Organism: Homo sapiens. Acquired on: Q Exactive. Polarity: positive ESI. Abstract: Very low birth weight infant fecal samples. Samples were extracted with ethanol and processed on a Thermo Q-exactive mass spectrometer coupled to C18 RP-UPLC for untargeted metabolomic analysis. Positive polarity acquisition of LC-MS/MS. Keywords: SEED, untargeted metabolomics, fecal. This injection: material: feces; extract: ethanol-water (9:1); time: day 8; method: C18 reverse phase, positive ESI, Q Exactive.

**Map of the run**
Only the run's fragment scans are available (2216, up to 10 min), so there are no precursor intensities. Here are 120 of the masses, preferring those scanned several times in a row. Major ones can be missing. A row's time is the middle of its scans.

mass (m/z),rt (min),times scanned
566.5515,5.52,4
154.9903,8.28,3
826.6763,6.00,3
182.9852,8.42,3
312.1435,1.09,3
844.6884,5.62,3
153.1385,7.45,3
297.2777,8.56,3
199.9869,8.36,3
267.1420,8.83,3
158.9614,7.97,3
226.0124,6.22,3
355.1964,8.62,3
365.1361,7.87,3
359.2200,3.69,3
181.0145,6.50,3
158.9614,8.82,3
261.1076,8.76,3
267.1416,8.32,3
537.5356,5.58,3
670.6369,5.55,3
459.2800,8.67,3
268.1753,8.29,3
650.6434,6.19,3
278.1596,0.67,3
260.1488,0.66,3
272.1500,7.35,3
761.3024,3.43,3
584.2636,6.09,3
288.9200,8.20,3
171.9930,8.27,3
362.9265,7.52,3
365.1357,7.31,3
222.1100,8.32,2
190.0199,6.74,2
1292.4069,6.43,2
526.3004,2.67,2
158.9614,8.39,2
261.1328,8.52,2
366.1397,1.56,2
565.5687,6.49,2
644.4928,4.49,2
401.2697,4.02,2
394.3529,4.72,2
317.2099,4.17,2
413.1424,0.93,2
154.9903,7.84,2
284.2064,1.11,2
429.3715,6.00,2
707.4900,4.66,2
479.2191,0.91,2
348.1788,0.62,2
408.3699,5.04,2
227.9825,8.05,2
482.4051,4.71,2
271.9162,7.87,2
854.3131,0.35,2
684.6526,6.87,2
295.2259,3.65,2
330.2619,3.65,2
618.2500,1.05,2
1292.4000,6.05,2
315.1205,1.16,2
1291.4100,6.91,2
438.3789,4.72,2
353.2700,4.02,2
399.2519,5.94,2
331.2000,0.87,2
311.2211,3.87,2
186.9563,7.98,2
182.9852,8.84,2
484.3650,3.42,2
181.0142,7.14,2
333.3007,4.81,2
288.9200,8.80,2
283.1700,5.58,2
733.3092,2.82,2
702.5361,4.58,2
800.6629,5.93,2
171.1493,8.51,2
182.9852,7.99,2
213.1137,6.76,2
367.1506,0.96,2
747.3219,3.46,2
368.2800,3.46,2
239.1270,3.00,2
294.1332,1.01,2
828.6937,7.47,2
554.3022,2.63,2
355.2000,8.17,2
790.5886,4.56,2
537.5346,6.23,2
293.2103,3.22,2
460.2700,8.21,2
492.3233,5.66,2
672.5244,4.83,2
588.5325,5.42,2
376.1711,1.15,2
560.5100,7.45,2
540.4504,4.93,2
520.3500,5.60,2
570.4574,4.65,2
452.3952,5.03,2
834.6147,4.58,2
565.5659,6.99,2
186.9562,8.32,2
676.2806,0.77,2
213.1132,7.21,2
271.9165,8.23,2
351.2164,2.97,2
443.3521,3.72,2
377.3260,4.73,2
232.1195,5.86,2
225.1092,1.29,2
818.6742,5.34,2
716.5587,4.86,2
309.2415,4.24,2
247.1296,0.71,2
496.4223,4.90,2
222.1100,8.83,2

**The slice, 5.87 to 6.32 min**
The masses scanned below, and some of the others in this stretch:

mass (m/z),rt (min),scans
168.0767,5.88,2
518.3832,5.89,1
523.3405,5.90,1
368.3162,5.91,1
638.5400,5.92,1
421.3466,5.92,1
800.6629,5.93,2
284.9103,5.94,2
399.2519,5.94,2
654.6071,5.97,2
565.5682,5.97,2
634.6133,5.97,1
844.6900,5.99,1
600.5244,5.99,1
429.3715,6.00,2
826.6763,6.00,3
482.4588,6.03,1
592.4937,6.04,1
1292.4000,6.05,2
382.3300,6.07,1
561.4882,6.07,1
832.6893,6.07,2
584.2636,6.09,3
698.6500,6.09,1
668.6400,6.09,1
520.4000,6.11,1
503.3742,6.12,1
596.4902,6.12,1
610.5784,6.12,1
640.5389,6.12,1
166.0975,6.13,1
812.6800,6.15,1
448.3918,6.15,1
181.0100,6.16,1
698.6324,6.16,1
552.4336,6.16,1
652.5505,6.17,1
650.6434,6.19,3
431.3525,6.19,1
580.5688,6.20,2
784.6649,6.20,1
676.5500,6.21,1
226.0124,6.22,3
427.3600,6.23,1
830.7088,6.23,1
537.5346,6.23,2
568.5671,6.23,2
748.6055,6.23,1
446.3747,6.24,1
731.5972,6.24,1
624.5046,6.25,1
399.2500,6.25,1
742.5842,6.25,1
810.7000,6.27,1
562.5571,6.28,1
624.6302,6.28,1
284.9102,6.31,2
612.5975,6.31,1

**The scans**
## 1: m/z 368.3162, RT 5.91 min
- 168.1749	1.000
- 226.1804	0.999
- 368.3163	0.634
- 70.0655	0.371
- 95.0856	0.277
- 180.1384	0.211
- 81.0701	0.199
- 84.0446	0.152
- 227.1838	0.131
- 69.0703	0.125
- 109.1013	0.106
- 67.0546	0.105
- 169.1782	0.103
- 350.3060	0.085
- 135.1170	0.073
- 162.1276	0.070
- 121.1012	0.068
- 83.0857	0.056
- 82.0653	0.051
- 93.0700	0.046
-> The ion is C22H42NO3+. (p = 0.92).
Peak formulas, by exact mass: 368.3163: C22H42NO3+ precursor; 350.3060: C22H40NO2+ loss of H2O; 226.1804: C13H24NO2+; 180.1384: C11H18NO+; 168.1749: C11H22N+; 162.1276: C11H16N+; 135.1170: C10H15+; 121.1012: C9H13+; 109.1013: C8H13+; 95.0856: C7H11+; 93.0700: C7H9+; 84.0446: C4H6NO+; 83.0857: C6H11+; 82.0653: C5H8N+; 81.0701: C6H9+; 70.0655: C4H8N+; 69.0703: C5H9+; 67.0546: C5H7+

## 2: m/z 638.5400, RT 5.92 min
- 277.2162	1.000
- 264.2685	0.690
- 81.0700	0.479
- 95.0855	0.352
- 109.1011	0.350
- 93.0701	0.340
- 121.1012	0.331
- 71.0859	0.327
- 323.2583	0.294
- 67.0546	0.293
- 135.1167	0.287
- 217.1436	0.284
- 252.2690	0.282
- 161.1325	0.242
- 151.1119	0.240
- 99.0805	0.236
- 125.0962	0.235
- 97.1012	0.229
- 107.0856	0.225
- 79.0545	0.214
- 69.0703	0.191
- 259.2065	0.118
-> Ion formula probably C38H72NO6+. (p = 0.53).
Peak formulas, by exact mass: 323.2583: C20H35O3+; 277.2162: C18H29O2+; 264.2685: C18H34N+; 259.2065: C18H27O+; 252.2690: C17H34N+; 217.1436: C11H21O4+; 161.1325: C12H17+; 151.1119: C10H15O+; 135.1167: C10H15+; 125.0962: C8H13O+; 121.1012: C9H13+; 109.1011: C8H13+; 107.0856: C8H11+; 99.0805: C6H11O+; 97.1012: C7H13+; 95.0855: C7H11+; 93.0701: C7H9+; 81.0700: C6H9+; 79.0545: C6H7+; 71.0859: C5H11+; 69.0703: C5H9+; 67.0546: C5H7+

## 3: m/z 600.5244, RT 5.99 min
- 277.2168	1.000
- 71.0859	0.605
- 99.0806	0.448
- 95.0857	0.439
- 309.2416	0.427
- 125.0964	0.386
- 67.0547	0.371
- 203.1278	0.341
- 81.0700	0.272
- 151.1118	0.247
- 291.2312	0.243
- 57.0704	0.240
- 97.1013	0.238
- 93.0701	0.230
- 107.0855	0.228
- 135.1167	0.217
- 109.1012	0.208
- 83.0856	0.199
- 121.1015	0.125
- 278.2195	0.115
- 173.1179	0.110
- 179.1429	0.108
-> Small ions: 173.1179 C9H17O3+, 135.1167 C10H15+, 121.1015 C9H13+, 109.1012 C8H13+, 107.0855 C8H11+, 97.1013 C7H13+, 95.0857 C7H11+, 93.0701 C7H9+, 83.0856 C6H11+, 81.0700 C6H9+, 71.0859 C5H11+, 67.0547 C5H7+, 57.0704 C4H9+.

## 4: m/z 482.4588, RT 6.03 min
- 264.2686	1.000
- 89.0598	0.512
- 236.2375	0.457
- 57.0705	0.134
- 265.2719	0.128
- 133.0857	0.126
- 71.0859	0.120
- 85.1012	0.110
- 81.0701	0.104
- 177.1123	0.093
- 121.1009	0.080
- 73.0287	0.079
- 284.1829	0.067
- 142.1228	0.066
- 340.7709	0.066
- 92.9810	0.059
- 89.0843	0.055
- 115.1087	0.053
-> A weak lead: Cer 30:1;O2, C30H59NO3, [M+H]+. (p = 0.56).
Peak formulas, by exact mass: 264.2686: C18H34N+; 236.2375: C16H30N+; 142.1228: C8H16NO+; 121.1009: C9H13+; 85.1012: C6H13+; 81.0701: C6H9+; 73.0287: C3H5O2+; 71.0859: C5H11+; 57.0705: C4H9+

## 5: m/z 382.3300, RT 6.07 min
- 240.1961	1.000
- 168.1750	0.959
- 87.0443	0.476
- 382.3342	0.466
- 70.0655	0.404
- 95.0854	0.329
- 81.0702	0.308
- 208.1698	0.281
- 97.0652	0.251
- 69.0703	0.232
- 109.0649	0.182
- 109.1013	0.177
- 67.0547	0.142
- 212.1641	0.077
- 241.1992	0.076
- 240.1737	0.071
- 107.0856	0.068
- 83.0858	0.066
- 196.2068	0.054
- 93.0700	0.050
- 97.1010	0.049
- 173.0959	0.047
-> Formula only (level 4): C23H43NO3, [M+H]+.
Peak formulas, by exact mass: 382.3342: C23H44NO3+ precursor; 240.1961: C14H26NO2+; 212.1641: C12H22NO2+; 208.1698: C13H22NO+; 196.2068: C13H26N+; 173.0959: C12H13O+; 168.1750: C11H22N+; 109.1013: C8H13+; 109.0649: C7H9O+; 107.0856: C8H11+; 97.1010: C7H13+; 97.0652: C6H9O+; 95.0854: C7H11+; 93.0700: C7H9+; 87.0443: C4H7O2+; 83.0858: C6H11+; 81.0702: C6H9+; 70.0655: C4H8N+; 69.0703: C5H9+; 67.0547: C5H7+

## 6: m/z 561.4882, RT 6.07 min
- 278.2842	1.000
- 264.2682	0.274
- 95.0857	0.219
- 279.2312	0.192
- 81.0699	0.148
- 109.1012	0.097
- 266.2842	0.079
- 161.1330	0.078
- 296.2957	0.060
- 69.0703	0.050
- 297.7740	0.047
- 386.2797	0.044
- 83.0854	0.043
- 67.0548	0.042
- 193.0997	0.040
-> Ion formula probably C34H66NaO4+. Another ion of the same compound would help confirm this. Some main peaks are unassigned, so the spectrum may be mixed.

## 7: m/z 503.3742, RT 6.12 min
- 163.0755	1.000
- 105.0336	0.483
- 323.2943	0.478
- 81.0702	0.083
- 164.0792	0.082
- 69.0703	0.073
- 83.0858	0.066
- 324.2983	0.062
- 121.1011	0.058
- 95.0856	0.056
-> Formula candidates: C31H51O5+ 0.71. Assuming C31H51O5+: assigned ions: 323.2943 C21H39O2+, 163.0755 C10H11O2+, 121.1011 C9H13+, 105.0336 C7H5O+, 95.0856 C7H11+, 83.0858 C6H11+, 81.0702 C6H9+, 69.0703 C5H9+.

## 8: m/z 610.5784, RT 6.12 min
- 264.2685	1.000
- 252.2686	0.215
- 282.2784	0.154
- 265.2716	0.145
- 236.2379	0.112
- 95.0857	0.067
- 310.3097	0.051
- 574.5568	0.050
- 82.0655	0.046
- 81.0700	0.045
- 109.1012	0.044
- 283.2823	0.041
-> Likely formula C38H75NO4 ([M+H]+, ion C38H76NO4+). (p = 0.99). Class: Sphingolipids.
Peak formulas, by exact mass: 574.5568: C38H72NO2+ loss of 2 H2O; 310.3097: C20H40NO+; 282.2784: C18H36NO+; 264.2685: C18H34N+; 252.2686: C17H34N+; 236.2379: C16H30N+; 109.1012: C8H13+; 95.0857: C7H11+; 82.0655: C5H8N+; 81.0700: C6H9+

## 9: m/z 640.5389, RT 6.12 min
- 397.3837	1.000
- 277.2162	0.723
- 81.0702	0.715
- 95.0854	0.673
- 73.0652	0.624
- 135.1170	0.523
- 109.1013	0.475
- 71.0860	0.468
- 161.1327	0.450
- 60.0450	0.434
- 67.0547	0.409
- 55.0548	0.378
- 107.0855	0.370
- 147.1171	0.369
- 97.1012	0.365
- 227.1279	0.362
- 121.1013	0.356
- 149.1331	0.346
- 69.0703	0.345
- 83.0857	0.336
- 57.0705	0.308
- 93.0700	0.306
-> Ion formula probably C34H74NO9+. This spectrum alone may not be enough to confirm it. (p = 0.55).
Peak formulas, by exact mass: 277.2162: C18H29O2+; 227.1279: C12H19O4+; 161.1327: C12H17+; 149.1331: C11H17+; 147.1171: C11H15+; 135.1170: C10H15+; 121.1013: C9H13+; 109.1013: C8H13+; 107.0855: C8H11+; 97.1012: C7H13+; 95.0854: C7H11+; 93.0700: C7H9+; 83.0857: C6H11+; 81.0702: C6H9+; 73.0652: C4H9O+; 71.0860: C5H11+; 69.0703: C5H9+; 67.0547: C5H7+; 57.0705: C4H9+; 55.0548: C4H7+

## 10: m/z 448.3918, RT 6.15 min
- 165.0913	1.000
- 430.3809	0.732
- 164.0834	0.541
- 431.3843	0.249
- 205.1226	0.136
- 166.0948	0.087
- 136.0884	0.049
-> Formula candidates: C27H50N3O2+ 0.47. Losses from the precursor: H2O to 430.3809.

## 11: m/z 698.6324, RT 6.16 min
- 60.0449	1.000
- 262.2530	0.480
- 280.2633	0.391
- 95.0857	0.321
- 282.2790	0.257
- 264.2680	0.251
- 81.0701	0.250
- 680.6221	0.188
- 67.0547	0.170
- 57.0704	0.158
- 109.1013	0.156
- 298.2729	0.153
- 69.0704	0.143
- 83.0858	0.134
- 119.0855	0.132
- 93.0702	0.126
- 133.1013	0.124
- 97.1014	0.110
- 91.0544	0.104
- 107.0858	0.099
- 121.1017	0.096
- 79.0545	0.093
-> A weak lead: Cer 42:1;O5, C42H83NO6, [M+H]+. (p = 0.60).
Peak formulas, by exact mass: 680.6221: C42H82NO5+ loss of H2O; 298.2729: C18H36NO2+; 282.2790: C18H36NO+; 280.2633: C18H34NO+; 264.2680: C18H34N+; 262.2530: C18H32N+; 133.1013: C10H13+; 121.1017: C9H13+; 119.0855: C9H11+; 109.1013: C8H13+; 107.0858: C8H11+; 97.1014: C7H13+; 95.0857: C7H11+; 93.0702: C7H9+; 91.0544: C7H7+; 83.0858: C6H11+; 81.0701: C6H9+; 79.0545: C6H7+; 69.0704: C5H9+; 67.0547: C5H7+; 60.0449: C2H6NO+; 57.0704: C4H9+

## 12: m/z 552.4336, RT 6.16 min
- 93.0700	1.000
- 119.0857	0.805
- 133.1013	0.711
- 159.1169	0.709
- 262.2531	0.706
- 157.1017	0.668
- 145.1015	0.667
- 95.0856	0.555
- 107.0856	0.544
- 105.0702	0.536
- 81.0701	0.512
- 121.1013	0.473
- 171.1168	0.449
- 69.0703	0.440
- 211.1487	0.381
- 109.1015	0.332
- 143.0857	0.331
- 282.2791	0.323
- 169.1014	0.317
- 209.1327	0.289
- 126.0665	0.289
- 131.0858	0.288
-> Small ions: 171.1168 C13H15+, 169.1014 C13H13+, 159.1169 C12H15+, 157.1017 C12H13+, 145.1015 C11H13+, 143.0857 C11H11+, 133.1013 C10H13+, 131.0858 C10H11+, 121.1013 C9H13+, 119.0857 C9H11+, 109.1015 C8H13+, 107.0856 C8H11+, 105.0702 C8H9+, 95.0856 C7H11+, 93.0700 C7H9+, 81.0701 C6H9+, 69.0703 C5H9+.

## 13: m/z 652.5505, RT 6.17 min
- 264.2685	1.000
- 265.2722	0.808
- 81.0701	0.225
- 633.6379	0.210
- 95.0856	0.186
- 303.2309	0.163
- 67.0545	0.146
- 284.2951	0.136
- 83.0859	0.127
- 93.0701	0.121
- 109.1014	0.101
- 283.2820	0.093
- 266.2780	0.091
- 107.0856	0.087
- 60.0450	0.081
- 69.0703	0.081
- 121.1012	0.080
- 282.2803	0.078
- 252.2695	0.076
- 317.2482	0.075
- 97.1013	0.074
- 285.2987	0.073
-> Ion formula probably C39H74NO6+. A better scan would help confirm this. (p = 0.76).
Peak formulas, by exact mass: 317.2482: C21H33O2+; 303.2309: C20H31O2+; 284.2951: C18H38NO+; 282.2803: C18H36NO+; 264.2685: C18H34N+; 252.2695: C17H34N+; 121.1012: C9H13+; 109.1014: C8H13+; 107.0856: C8H11+; 97.1013: C7H13+; 95.0856: C7H11+; 93.0701: C7H9+; 83.0859: C6H11+; 81.0701: C6H9+; 69.0703: C5H9+; 67.0545: C5H7+

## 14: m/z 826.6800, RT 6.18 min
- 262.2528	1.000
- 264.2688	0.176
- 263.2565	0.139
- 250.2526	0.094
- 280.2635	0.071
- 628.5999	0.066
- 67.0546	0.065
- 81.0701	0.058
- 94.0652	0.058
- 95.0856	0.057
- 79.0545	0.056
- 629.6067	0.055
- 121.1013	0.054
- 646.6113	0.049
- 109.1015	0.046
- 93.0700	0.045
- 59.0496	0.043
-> Likely formula C48H91NO9 ([M+H]+, ion C48H92NO9+). (p = 0.97). Class: Sphingolipids.
Peak formulas, by exact mass: 646.6113: C42H80NO3+; 280.2635: C18H34NO+; 264.2688: C18H34N+; 262.2528: C18H32N+; 250.2526: C17H32N+; 121.1013: C9H13+; 109.1015: C8H13+; 95.0856: C7H11+; 94.0652: C6H8N+; 93.0700: C7H9+; 81.0701: C6H9+; 79.0545: C6H7+; 67.0546: C5H7+; 59.0496: C3H7O+

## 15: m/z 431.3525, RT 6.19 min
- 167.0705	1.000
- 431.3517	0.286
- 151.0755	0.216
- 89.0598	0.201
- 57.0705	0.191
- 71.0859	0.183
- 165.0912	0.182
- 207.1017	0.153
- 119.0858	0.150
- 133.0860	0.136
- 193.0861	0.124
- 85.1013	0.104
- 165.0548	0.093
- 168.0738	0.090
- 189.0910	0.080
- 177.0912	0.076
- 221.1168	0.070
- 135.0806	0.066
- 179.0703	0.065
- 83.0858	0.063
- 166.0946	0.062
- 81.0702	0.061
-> Likely formula C28H46O3 ([M+H]+, ion C28H47O3+). (p = 0.75).
Possible structures for C28H46O3 [M+H]+ (probability): CC(=CCC1=C(O)C(C)=C(C)C(=O)C1=O)CCCC(C)CCCC(C)CCCC(C)C 0.25; CC1=C(C)C2=C(CCC(C)(CCCC(C)CCCC(C)CCCC(C)C)O2)C(=O)C1=O 0.19; 2-hexadecyl-2,7,8-trimethyl-3,4-dihydrochromene-5,6-dione, CCCCCCCCCCCCCCCCC1(C)CCC2=C(O1)C(C)=C(C)C(=O)C2=O 0.03; something else 0.53
Peak formulas, by exact mass: 431.3517: C28H47O3+ precursor; 221.1168: C13H17O3+; 207.1017: C12H15O3+; 193.0861: C11H13O3+; 189.0910: C12H13O2+; 179.0703: C10H11O3+; 177.0912: C11H13O2+; 167.0705: C9H11O3+; 165.0912: C10H13O2+; 165.0548: C9H9O3+; 151.0755: C9H11O2+; 135.0806: C9H11O+; 119.0858: C9H11+; 85.1013: C6H13+; 83.0858: C6H11+; 81.0702: C6H9+; 71.0859: C5H11+; 57.0705: C4H9+

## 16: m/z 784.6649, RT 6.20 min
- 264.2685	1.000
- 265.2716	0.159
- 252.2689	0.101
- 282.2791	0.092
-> [M+H]+ of HexCer 18:1;O2/22:0, C46H89NO8 (rule-based lipid annotation).
Peak formulas, by exact mass: 282.2791: C18H36NO+; 264.2685: C18H34N+; 252.2689: C17H34N+

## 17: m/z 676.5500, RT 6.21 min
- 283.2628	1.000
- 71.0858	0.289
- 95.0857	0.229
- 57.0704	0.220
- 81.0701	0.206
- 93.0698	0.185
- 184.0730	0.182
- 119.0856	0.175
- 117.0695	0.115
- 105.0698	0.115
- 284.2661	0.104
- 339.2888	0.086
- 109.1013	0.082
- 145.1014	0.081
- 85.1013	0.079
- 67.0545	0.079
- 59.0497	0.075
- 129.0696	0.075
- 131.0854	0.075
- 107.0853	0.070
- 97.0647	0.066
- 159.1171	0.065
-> Formula candidates: C41H74NO6+ 0.56. The first would be C41H70O6 as [M+NH4]+. Assuming C41H74NO6+: assigned ions: 339.2888 C21H39O3+, 283.2628 C18H35O2+, 159.1171 C12H15+, 145.1014 C11H13+, 131.0854 C10H11+, 129.0696 C10H9+, 119.0856 C9H11+, 117.0695 C9H9+, 109.1013 C8H13+, 107.0853 C8H11+, 105.0698 C8H9+, 97.0647 C6H9O+, 95.0857 C7H11+, 93.0698 C7H9+, 85.1013 C6H13+, 81.0701 C6H9+, 71.0858 C5H11+, 67.0545 C5H7+, 59.0497 C3H7O+, 57.0704 C4H9+.

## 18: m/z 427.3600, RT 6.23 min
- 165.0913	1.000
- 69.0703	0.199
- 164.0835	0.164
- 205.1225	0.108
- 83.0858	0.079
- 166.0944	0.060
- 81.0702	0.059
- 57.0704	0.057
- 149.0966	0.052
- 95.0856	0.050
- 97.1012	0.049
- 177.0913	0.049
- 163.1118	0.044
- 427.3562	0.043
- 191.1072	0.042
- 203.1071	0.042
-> Ion formula probably C29H47O2+. A better scan would help confirm this. (p = 0.61).
Peak formulas, by exact mass: 427.3562: C29H47O2+ precursor; 205.1225: C13H17O2+; 203.1071: C13H15O2+; 191.1072: C12H15O2+; 177.0913: C11H13O2+; 165.0913: C10H13O2+; 164.0835: C10H12O2+•; 163.1118: C11H15O+; 149.0966: C10H13O+; 97.1012: C7H13+; 95.0856: C7H11+; 83.0858: C6H11+; 81.0702: C6H9+; 69.0703: C5H9+; 57.0704: C4H9+

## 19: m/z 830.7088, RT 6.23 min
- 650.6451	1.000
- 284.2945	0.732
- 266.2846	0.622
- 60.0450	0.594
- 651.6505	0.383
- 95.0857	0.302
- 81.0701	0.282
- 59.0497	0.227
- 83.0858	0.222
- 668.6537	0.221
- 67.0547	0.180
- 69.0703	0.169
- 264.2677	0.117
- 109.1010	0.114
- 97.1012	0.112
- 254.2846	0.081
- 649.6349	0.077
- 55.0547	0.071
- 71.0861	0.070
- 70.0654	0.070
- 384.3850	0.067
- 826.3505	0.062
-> A weak lead: HexCer 42:0;O3, C48H95NO9, [M+H]+. (p = 0.53).
Peak formulas, by exact mass: 668.6537: C42H86NO4+; 650.6451: C42H84NO3+; 384.3850: C24H50NO2+; 284.2945: C18H38NO+; 266.2846: C18H36N+; 264.2677: C18H34N+; 254.2846: C17H36N+; 109.1010: C8H13+; 97.1012: C7H13+; 95.0857: C7H11+; 83.0858: C6H11+; 81.0701: C6H9+; 71.0861: C5H11+; 70.0654: C4H8N+; 69.0703: C5H9+; 67.0547: C5H7+; 60.0450: C2H6NO+; 59.0497: C3H7O+; 55.0547: C4H7+

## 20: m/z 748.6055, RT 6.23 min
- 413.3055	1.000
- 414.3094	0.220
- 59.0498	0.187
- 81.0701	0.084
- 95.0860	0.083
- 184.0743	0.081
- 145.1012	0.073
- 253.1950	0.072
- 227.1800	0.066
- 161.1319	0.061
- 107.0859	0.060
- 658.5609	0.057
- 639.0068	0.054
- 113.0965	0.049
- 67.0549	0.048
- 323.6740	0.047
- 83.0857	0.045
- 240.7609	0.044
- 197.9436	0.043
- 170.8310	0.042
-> Small ions: 161.1319 C12H17+, 145.1012 C11H13+, 107.0859 C8H11+, 95.0860 C7H11+, 81.0701 C6H9+, 59.0498 C3H7O+.

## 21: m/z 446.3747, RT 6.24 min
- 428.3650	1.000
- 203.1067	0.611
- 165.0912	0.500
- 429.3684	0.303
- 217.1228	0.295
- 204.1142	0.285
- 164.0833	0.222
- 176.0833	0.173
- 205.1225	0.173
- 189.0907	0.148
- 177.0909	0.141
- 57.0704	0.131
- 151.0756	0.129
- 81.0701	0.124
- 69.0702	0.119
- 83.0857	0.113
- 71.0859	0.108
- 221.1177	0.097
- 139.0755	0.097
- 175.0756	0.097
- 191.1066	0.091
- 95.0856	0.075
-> Formula candidates: C27H48N3O2+ 0.85; C25H53NO3P+ 0.13. The first would be C27H47N3O2 as [M+H]+. Assuming C27H48N3O2+: assigned product ions: 428.3650 C27H46N3O+, 217.1228 C14H17O2+, 205.1225 C13H17O2+, 204.1142 C11H14N3O+, 203.1067 C13H15O2+, 191.1066 C12H15O2+, 189.0907 C12H13O2+, 177.0909 C11H13O2+, 175.0756 C11H11O2+, 165.0912 C10H13O2+, 151.0756 C9H11O2+, 139.0755 C8H11O2+, 95.0856 C7H11+, 83.0857 C6H11+, 81.0701 C6H9+, 71.0859 C5H11+, 69.0702 C5H9+, 57.0704 C4H9+. Losses from the precursor: H2O to 428.3650.

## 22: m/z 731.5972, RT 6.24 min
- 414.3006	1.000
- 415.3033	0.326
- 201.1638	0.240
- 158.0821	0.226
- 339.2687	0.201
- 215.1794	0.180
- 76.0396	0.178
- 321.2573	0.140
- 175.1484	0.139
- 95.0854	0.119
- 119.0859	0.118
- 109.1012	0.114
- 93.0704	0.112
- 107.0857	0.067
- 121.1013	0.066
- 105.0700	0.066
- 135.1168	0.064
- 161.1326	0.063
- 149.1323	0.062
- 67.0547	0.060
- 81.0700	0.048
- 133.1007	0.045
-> Likely formula C44H75NO6 ([M+NH4]+, ion C44H79N2O6+). (p = 0.91). Class: Steroids and steroid derivatives.
Possible structures for C44H75NO6 [M+NH4]+ (probability): CCCCCCCCC=CCCCCCCCC(=O)OC1CCC2(C)C(C1)CC(O)C1C2CCC2(C)C(C(C)CCC(=O)NCC(=O)O)CCC12 (in silico) 0.11; CCCCCCCCC=CCCCCCCCC(=O)OC1CCC2(C)C(CCC3C2CC(O)C2(C)C(C(C)CCC(=O)NCC(=O)O)CCC32)C1 (in silico) 0.04; CCCCCCC(O)CC=CCCCCCCCC(=O)OC1CC2C(CCC3CCCCC32C)C2CCC(C(C)CCC(=O)NCC(=O)O)C12C (in silico) 0.03; something else 0.82
Peak formulas, by exact mass: 414.3006: C26H40NO3+; 339.2687: C24H35O+; 321.2573: C24H33+; 215.1794: C16H23+; 201.1638: C15H21+; 175.1484: C13H19+; 161.1326: C12H17+; 158.0821: C7H12NO3+; 149.1323: C11H17+; 135.1168: C10H15+; 133.1007: C10H13+; 121.1013: C9H13+; 119.0859: C9H11+; 109.1012: C8H13+; 107.0857: C8H11+; 105.0700: C8H9+; 95.0854: C7H11+; 93.0704: C7H9+; 81.0700: C6H9+; 76.0396: C2H6NO2+; 67.0547: C5H7+

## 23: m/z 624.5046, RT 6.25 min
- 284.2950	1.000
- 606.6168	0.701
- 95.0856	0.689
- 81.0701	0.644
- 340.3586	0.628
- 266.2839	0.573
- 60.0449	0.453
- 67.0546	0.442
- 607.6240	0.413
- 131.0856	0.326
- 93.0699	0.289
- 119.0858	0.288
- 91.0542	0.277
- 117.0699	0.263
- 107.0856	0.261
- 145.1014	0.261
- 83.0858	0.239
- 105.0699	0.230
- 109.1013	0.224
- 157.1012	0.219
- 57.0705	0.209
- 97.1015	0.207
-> Small ions: 157.1012 C12H13+, 145.1014 C11H13+, 131.0856 C10H11+, 119.0858 C9H11+, 117.0699 C9H9+, 109.1013 C8H13+, 107.0856 C8H11+, 105.0699 C8H9+, 97.1015 C7H13+, 95.0856 C7H11+, 93.0699 C7H9+, 91.0542 C7H7+, 83.0858 C6H11+, 81.0701 C6H9+, 67.0546 C5H7+, 60.0449 C2H6NO+, 57.0705 C4H9+. Commonly read as 91.0542 (benzyl or tropylium), though other structures fit.

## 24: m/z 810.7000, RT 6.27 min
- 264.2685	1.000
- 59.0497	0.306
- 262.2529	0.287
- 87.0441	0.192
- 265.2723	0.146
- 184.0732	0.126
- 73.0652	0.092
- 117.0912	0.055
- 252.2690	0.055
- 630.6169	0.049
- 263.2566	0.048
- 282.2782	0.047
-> Small ions: 87.0441 C4H7O2+, 73.0652 C4H9O+, 59.0497 C3H7O+.

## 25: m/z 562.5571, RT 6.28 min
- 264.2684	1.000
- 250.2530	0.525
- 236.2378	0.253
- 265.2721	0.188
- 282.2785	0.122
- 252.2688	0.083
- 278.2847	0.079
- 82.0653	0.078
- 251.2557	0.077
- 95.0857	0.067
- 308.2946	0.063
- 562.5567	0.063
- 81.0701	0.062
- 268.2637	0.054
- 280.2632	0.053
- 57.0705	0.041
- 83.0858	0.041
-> [M+H-H2O]+ of Cer 37:1;O2, C37H73NO3 (rule-based lipid annotation). Sum composition; the individual chains are not resolved.
Peak formulas, by exact mass: 562.5567: C37H72NO2+ precursor; 308.2946: C20H38NO+; 282.2785: C18H36NO+; 280.2632: C18H34NO+; 278.2847: C19H36N+; 268.2637: C17H34NO+; 264.2684: C18H34N+; 252.2688: C17H34N+; 250.2530: C17H32N+; 236.2378: C16H30N+; 95.0857: C7H11+; 83.0858: C6H11+; 82.0653: C5H8N+; 81.0701: C6H9+; 57.0705: C4H9+

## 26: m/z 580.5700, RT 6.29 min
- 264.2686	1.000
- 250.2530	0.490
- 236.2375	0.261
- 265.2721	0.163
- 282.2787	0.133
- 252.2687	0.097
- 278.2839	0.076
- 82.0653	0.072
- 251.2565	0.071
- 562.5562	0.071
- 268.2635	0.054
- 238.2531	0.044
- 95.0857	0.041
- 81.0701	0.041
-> Elutes with scan 25, and together they fit one molecule, C37H73NO3, as [M+H-H2O]+ there and [M+H]+ here. The ion is then C37H74NO3+.
Peak formulas, by exact mass: 562.5562: C37H72NO2+ loss of H2O; 282.2787: C18H36NO+; 278.2839: C19H36N+; 268.2635: C17H34NO+; 264.2686: C18H34N+; 252.2687: C17H34N+; 250.2530: C17H32N+; 238.2531: C16H32N+; 236.2375: C16H30N+; 95.0857: C7H11+; 82.0653: C5H8N+; 81.0701: C6H9+

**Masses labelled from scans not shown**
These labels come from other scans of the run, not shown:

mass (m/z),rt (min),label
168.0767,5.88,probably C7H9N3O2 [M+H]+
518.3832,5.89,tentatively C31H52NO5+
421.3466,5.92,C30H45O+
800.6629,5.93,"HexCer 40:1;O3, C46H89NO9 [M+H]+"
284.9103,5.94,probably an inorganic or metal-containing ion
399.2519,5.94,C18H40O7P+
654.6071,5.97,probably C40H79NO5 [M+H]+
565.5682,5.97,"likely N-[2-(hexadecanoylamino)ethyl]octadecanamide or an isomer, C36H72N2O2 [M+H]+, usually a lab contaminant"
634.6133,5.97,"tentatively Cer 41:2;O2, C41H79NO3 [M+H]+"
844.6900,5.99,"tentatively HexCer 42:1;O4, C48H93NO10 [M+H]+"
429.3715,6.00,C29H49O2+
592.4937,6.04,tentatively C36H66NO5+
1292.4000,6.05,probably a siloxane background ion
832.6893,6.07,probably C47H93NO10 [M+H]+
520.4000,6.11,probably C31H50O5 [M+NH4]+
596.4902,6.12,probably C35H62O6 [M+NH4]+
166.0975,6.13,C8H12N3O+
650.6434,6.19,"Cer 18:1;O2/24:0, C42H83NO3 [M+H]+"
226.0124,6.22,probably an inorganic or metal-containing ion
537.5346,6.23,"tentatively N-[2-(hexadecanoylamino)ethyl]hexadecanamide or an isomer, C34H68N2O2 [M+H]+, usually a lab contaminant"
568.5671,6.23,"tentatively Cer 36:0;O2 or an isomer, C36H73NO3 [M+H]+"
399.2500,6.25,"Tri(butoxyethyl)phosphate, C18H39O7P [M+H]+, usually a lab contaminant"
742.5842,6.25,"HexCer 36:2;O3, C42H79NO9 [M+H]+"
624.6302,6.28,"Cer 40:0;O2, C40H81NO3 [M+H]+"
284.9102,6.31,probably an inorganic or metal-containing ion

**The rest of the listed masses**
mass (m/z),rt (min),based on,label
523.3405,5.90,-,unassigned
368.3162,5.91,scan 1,C22H42NO3+
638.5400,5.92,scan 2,tentatively C38H72NO6+
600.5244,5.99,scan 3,unassigned
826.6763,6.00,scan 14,probably C48H91NO9 [M+H]+
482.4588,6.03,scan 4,"tentatively Cer 30:1;O2, C30H59NO3 [M+H]+"
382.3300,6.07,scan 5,probably C23H43NO3 [M+H]+
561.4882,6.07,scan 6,tentatively C34H66NaO4+ (the spectrum may be mixed)
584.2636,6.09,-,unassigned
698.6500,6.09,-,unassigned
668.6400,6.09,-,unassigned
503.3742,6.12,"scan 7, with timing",probably [M+H]+ of the molecule that gives 520.4000 (C31H50O5)
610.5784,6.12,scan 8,probably C38H75NO4 [M+H]+
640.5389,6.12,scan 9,tentatively C34H74NO9+
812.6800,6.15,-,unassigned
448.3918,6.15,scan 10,unassigned
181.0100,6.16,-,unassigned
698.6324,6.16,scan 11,"tentatively Cer 42:1;O5, C42H83NO6 [M+H]+"
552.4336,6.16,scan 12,unassigned
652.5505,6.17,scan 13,tentatively C39H74NO6+
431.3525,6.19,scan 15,probably C28H46O3 [M+H]+
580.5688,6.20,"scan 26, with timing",probably [M+H]+ of the molecule that gives 562.5571 (Cer 37:1;O2)
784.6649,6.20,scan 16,"HexCer 18:1;O2/22:0, C46H89NO8 [M+H]+"
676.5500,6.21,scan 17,unassigned
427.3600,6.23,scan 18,tentatively C29H47O2+
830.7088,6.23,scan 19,"tentatively HexCer 42:0;O3, C48H95NO9 [M+H]+"
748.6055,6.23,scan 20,unassigned
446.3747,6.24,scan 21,unassigned
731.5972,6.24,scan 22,probably C44H75NO6 [M+NH4]+
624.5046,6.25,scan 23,unassigned
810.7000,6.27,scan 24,unassigned
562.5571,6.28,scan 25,"Cer 37:1;O2, C37H73NO3 [M+H-H2O]+"
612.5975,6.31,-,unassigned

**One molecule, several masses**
- At 6.11 min, 2 masses probably come from one molecule, C31H50O5: 520.4000 [M+NH4]+ and 503.3742 [M+H]+.
- At 6.28 min, 2 masses probably come from one molecule, Cer 37:1;O2 (C37H73NO3): 562.5571 [M+H-H2O]+ and 580.5688 [M+H]+.